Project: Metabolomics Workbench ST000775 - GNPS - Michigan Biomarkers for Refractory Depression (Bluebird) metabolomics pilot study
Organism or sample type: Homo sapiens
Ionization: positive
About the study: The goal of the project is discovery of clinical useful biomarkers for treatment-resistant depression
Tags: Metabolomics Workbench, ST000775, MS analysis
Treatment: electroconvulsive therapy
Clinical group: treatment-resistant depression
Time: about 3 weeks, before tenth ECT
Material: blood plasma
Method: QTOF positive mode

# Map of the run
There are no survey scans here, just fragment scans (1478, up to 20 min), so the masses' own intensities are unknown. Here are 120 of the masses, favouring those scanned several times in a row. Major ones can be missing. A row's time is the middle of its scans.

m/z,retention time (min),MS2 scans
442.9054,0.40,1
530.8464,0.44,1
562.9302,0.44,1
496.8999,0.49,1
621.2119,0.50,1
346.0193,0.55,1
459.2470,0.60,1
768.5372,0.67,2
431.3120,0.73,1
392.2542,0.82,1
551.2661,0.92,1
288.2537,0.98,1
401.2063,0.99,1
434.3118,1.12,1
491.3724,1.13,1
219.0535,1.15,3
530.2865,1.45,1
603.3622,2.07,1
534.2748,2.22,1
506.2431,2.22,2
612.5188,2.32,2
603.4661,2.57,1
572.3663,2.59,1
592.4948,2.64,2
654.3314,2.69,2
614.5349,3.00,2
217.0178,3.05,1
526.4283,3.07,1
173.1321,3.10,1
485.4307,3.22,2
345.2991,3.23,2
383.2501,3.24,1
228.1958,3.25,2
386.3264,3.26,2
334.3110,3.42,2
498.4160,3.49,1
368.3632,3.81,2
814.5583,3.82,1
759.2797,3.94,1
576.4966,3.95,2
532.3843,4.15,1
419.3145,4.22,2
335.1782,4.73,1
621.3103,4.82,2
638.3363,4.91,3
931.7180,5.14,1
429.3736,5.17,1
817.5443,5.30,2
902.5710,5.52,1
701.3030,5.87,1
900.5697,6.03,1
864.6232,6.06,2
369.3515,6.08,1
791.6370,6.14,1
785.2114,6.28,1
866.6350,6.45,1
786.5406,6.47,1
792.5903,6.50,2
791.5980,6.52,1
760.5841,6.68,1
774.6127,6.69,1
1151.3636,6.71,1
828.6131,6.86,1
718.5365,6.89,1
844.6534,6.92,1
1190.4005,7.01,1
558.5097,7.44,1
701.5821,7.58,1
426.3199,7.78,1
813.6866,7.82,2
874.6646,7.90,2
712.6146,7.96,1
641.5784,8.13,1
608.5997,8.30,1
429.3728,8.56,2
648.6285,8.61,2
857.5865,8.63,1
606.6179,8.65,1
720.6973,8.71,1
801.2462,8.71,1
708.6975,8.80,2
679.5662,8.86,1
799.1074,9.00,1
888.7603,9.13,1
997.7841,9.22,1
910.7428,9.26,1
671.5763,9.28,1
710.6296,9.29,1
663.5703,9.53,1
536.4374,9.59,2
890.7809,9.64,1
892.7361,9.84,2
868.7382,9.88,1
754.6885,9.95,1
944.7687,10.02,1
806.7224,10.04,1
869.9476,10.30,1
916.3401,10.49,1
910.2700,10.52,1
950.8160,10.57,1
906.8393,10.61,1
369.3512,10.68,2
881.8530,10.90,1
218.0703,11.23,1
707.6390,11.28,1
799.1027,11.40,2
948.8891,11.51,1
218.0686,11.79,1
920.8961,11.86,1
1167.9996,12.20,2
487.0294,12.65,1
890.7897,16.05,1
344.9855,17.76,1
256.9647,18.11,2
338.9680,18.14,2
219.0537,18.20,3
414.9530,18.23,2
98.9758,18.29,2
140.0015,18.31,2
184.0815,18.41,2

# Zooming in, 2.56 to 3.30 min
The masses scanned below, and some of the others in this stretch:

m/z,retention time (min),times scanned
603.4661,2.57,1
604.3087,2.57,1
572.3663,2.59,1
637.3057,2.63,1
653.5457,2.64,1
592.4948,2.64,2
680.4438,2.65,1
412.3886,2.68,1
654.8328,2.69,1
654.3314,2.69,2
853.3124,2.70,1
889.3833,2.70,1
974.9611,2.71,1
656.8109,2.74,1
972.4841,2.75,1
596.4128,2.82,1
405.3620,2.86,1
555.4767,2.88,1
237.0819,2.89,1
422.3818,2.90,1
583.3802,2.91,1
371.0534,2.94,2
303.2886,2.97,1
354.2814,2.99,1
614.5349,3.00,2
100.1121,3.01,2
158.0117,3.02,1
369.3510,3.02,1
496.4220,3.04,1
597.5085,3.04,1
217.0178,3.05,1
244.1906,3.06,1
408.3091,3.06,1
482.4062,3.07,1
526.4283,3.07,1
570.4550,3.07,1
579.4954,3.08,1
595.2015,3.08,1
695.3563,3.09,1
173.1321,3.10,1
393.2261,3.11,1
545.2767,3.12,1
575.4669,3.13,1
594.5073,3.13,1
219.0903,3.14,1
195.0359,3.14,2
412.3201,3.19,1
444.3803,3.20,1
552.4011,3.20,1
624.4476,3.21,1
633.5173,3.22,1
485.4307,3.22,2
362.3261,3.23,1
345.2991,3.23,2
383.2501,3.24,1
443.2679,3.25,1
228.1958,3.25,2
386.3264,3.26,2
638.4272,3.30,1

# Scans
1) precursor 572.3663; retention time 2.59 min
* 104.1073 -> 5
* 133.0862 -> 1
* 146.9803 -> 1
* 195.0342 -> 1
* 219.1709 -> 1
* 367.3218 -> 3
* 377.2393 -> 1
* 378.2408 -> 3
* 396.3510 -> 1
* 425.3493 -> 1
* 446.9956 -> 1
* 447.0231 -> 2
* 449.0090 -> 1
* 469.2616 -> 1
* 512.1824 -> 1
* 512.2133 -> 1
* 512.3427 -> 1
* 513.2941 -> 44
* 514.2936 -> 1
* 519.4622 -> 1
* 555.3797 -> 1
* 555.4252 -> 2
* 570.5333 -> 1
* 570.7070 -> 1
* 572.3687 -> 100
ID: Losses from the precursor: C3H9N to 513.2941. Ion C28H56NNaO7P+, likely [M+Na]+ of C28H56NO7P; structure open. Confidence 0.93. Class: Glycerophospholipids.

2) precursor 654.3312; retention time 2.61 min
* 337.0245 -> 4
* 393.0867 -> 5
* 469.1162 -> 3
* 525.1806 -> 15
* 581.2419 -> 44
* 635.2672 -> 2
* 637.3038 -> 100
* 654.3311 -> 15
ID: Losses from the precursor: NH3 to 637.3038. Tentatively CC(C)(C)c1ccc(OP2(=O)OCC3(CO2)COP(=O)(Oc2ccc(C(C)(C)C)cc2C(C)(C)C)OC3)c(C(C)(C)C)c1 (C33H50O8P2, [M+NH4]+). Confidence 0.63.
Structure candidates for C33H50O8P2 [M+NH4]+, most likely first: CC(C)(C)c1ccc(OP2(=O)OCC3(CO2)COP(=O)(Oc2ccc(C(C)(C)C)cc2C(C)(C)C)OC3)c(C(C)(C)C)c1, p=0.63 | none of these, p=0.37

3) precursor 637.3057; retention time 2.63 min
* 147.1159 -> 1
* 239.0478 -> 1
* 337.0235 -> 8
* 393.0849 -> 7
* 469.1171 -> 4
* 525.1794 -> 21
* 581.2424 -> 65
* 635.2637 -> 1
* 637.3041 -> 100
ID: Appears at about the same time as scan 2, and the two masses fit one molecule, C33H50O8P2, as [M+NH4]+ there and [M+H]+ here. That would make the ion C33H51O8P2+.

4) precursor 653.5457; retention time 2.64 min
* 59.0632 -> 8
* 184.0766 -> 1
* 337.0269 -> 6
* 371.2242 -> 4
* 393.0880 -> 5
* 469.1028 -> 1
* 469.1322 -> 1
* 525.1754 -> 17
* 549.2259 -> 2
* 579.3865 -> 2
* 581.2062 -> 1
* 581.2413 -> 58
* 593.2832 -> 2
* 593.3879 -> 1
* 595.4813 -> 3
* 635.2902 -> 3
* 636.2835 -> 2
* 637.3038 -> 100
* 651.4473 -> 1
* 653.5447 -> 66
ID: Ion formula probably C38H73N2O6+. Another ion of the same compound would help confirm this. Much of the strong signal is not assigned to this ion.

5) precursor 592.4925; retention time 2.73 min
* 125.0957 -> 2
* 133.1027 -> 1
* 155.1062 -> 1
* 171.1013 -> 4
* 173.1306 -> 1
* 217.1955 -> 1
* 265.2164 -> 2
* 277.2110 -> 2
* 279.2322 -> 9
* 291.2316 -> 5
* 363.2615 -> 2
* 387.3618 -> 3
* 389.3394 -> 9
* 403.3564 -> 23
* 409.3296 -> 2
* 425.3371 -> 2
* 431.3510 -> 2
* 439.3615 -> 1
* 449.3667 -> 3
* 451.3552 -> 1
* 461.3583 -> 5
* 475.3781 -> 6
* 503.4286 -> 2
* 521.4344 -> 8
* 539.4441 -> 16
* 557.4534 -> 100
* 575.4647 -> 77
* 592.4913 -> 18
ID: Ion C36H66NO5+, likely [M+NH4]+ of C36H62O5; structure open. Confidence 0.93.

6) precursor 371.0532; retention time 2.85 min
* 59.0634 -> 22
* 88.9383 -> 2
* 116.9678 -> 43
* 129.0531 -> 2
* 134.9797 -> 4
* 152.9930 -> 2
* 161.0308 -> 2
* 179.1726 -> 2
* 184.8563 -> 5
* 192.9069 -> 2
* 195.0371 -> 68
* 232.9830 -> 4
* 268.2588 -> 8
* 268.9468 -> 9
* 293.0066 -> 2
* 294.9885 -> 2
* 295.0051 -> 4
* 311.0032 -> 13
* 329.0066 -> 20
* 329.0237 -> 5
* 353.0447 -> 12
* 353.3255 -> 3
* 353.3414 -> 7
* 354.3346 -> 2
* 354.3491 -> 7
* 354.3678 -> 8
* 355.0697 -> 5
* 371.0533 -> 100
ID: Likely metal adduct ion. This scan alone may not settle the call. Confidence 0.76.

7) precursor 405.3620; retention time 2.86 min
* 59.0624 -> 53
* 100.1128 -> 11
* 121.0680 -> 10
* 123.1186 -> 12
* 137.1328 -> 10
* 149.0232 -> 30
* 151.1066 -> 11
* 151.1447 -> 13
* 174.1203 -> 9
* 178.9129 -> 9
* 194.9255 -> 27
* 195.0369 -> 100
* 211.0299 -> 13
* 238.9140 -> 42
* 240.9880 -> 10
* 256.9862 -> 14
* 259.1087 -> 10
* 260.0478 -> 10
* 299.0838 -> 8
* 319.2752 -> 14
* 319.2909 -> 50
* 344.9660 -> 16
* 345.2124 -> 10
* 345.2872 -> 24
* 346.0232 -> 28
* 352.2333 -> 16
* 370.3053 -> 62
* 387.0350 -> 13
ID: Fragments with one fitting formula: 137.1328 C10H17+, 100.1128 C6H14N+.

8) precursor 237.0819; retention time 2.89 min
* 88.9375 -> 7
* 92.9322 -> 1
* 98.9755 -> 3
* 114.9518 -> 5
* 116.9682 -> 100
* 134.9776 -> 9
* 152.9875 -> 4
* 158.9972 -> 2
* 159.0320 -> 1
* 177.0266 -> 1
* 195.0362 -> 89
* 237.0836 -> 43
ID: Likely inorganic or metal-containing ion. Confidence 0.93.

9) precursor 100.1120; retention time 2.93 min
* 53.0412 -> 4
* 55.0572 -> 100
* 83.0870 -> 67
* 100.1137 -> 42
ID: Composition C6H14N+; not identified further.

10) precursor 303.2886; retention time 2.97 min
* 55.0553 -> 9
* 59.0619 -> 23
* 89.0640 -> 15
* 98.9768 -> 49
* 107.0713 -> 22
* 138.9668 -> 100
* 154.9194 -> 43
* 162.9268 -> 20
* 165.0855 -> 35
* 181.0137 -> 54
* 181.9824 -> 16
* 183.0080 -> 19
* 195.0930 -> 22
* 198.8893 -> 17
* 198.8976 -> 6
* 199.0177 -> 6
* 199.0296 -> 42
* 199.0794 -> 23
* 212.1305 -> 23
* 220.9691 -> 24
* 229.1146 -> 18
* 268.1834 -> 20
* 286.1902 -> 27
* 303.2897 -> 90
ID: Fragments with one fitting formula: 107.0713 C4H11O3+, 55.0553 C4H7+.

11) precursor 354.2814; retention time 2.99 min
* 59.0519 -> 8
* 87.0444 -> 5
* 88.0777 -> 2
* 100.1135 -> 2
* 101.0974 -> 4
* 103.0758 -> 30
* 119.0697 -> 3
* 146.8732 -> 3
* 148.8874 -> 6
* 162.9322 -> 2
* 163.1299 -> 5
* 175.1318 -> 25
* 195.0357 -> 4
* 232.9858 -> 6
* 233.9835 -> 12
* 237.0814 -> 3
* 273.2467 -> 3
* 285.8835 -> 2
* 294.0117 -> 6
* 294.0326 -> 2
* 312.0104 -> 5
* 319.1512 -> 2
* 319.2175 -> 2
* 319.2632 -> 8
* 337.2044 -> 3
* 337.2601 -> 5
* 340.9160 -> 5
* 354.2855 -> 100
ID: Fragments with one fitting formula: 119.0697 C5H11O3+, 101.0974 C6H13O+, 87.0444 C4H7O2+.

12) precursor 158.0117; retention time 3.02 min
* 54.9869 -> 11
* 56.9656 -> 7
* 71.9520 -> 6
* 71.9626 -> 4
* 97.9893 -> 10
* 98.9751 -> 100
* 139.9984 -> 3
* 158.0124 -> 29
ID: Likely inorganic or metal-containing ion. Confidence 0.80.

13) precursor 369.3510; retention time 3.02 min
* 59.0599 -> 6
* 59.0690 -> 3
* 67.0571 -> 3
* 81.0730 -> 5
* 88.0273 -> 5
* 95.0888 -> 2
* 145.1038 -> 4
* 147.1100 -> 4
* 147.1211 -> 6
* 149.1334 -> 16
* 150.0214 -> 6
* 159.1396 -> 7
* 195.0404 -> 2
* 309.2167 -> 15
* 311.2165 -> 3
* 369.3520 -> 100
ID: Fragments with one fitting formula: 149.1334 C11H17+, 59.0599 C2H7N2+.

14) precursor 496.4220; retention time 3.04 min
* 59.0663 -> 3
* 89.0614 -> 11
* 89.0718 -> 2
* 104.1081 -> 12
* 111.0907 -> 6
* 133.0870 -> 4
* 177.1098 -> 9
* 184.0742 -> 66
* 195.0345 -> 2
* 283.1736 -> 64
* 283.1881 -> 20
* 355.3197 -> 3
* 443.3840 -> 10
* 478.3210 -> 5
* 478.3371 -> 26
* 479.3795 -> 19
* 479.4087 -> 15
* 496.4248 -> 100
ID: Fragments with one fitting formula: 133.0870 C6H13O3+, 104.1081 C5H14NO+. Commonly read as 104.1081 (choline), though other structures fit.

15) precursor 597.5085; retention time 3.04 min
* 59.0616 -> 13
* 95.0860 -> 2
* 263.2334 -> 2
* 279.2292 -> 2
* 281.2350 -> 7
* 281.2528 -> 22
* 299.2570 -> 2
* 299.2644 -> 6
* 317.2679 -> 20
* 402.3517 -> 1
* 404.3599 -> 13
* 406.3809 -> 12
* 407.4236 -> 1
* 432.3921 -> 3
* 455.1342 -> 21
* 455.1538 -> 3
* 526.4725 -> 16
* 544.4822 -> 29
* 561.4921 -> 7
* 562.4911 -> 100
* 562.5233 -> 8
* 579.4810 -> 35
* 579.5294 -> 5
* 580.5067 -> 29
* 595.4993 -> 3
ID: Ion formula probably C36H69O6+. This scan alone may not settle the call.

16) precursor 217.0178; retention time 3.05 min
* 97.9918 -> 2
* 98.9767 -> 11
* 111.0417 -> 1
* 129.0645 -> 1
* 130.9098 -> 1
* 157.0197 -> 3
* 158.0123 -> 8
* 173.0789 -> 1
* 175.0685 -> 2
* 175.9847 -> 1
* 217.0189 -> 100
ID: Probably not a sample metabolite as such: iron adduct ion, FeC10H11NO+. Confidence 0.55.

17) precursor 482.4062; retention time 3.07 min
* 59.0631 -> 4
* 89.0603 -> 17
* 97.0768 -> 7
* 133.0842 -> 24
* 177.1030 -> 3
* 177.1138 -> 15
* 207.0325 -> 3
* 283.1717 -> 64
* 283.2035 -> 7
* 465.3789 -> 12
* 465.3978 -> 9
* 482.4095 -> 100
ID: Losses from the precursor: NH3 to 465.3789. Composition C25H56NO7+; not identified further. This scan alone may not settle the call.

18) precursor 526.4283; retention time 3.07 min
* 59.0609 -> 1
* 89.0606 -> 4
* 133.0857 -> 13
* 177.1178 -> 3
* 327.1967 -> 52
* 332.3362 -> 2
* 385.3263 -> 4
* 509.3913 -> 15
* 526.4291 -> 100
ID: Ion formula probably C27H60NO8+. This scan alone may not settle the call.

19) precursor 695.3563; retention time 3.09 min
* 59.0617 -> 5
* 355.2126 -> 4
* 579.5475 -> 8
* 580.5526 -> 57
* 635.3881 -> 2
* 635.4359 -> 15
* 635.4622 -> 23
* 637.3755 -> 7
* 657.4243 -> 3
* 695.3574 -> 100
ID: Ion formula probably C35H57N2O8P2+. Another ion of the same compound would help confirm this.

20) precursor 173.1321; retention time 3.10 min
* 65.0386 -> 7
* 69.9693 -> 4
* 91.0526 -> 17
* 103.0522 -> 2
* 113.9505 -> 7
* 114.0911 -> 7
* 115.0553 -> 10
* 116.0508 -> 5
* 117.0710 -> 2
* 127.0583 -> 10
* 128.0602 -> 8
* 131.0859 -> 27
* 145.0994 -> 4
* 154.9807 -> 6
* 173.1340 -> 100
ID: Losses from the precursor: C3H6 to 131.0859. Ion formula probably C13H17+. May be an in-source fragment.

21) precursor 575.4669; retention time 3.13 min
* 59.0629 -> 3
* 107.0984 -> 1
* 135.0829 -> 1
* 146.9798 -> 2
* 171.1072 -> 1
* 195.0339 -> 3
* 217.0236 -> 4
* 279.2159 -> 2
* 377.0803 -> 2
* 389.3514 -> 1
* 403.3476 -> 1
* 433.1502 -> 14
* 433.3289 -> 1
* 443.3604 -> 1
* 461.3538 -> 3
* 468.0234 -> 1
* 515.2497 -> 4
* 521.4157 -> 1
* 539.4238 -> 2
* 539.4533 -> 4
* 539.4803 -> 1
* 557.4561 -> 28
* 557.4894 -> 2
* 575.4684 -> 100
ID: Losses from the precursor: H2O to 557.4561. Ion formula probably C36H63O5+.

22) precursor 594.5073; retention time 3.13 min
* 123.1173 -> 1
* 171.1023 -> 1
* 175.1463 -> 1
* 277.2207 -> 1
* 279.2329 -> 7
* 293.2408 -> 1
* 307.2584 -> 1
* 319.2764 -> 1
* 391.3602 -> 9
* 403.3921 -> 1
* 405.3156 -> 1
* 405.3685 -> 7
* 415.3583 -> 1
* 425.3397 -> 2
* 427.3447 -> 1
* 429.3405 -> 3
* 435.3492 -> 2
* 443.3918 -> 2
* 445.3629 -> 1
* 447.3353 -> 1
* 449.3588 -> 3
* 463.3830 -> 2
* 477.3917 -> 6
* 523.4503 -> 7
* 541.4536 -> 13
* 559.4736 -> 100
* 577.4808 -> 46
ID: Losses from the precursor: NH3 to 577.4808, H2O + NH3 to 559.4736. Ion C36H68NO5+, likely [M+NH4]+ of C36H64O5; structure open. Confidence 0.87.

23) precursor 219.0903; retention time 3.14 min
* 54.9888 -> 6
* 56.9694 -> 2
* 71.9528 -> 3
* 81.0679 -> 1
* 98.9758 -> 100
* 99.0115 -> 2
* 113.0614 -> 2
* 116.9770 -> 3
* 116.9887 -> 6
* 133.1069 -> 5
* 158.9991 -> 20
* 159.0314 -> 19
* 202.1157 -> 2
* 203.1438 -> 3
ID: Likely metal adduct ion. Confidence 0.71.

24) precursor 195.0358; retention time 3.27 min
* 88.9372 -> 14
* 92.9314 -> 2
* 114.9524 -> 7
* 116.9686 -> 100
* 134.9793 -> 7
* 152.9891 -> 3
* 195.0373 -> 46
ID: Likely inorganic or metal-containing ion. Confidence 0.80.

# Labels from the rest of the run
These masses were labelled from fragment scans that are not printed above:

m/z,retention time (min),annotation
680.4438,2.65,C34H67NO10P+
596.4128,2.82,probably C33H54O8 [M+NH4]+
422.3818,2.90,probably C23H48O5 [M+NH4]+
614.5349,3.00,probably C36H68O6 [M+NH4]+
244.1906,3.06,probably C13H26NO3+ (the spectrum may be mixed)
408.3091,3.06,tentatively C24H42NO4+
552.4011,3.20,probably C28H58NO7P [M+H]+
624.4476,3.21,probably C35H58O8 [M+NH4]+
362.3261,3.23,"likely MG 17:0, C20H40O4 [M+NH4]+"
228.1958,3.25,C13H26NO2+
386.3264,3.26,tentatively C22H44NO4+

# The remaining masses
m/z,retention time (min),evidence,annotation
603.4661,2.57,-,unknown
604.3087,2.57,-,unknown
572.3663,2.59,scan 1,probably C28H56NO7P [M+Na]+
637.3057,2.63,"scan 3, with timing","probably [M+H]+ of the molecule that gives 654.3314 (C33H50O8P2), usually a lab contaminant"
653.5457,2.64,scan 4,tentatively C38H73N2O6+ (the spectrum may be mixed)
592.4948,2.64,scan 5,probably C36H62O5 [M+NH4]+
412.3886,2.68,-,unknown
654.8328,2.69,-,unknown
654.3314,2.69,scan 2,"tentatively CC(C)(C)c1ccc(OP2(=O)OCC3(CO2)COP(=O)(Oc2ccc(C(C)(C)C)cc2C(C)(C)C)OC3)c(C(C)(C)C)c1, C33H50O8P2 [M+NH4]+, usually a lab contaminant"
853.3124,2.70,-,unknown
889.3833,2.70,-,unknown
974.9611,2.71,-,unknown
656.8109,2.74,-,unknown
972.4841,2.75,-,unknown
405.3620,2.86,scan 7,unknown
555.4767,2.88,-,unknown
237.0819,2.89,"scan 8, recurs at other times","probably an inorganic or metal-containing ion (perhaps background, or a peak's tail)"
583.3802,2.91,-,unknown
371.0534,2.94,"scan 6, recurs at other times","probably a metal adduct ion (perhaps background, or a peak's tail)"
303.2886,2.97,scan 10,unknown
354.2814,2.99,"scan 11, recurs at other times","unknown (perhaps background, or a peak's tail)"
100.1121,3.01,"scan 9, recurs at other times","probably C6H14N+ (perhaps background, or a peak's tail)"
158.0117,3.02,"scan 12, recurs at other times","probably an inorganic or metal-containing ion (perhaps background, or a peak's tail)"
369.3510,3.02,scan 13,unknown
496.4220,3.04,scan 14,unknown
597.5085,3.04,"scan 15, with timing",probably [M+H]+ of the molecule that gives 614.5349 (C36H68O6)
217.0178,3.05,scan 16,probably an iron adduct ion
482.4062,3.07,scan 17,probably C25H56NO7+
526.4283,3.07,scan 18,tentatively C27H60NO8+
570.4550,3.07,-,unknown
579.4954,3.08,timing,probably [M+H-H2O]+ of the molecule that gives 614.5349 (C36H68O6)
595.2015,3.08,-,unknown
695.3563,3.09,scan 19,tentatively C35H57N2O8P2+
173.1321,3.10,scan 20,tentatively C13H17+
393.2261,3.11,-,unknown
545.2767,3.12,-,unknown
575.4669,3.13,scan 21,tentatively C36H63O5+
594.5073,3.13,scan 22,probably C36H64O5 [M+NH4]+
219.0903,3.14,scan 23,probably a metal adduct ion
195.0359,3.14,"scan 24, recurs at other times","probably an inorganic or metal-containing ion (perhaps background, or a peak's tail)"
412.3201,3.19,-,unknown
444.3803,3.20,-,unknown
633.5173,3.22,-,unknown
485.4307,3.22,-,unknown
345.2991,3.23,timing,probably [M+H]+ of the molecule that gives 362.3261 (likely MG 17:0)
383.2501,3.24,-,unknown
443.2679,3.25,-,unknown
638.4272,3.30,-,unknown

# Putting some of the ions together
- At 2.69 min, 2 masses probably come from one molecule, tentatively CC(C)(C)c1ccc(OP2(=O)OCC3(CO2)COP(=O)(Oc2ccc(C(C)(C)C)cc2C(C)(C)C)OC3)c(C(C)(C)C)c1 (C33H50O8P2), usually a lab contaminant: 654.3314 [M+NH4]+ and 637.3057 [M+H]+.
- At 3.00 min, 3 masses probably come from one molecule, C36H68O6: 614.5349 [M+NH4]+, 597.5085 [M+H]+ and 579.4954 [M+H-H2O]+.
- At 3.23 min, 2 masses probably come from one molecule, likely MG 17:0 (C20H40O4): 362.3261 [M+NH4]+ and 345.2991 [M+H]+.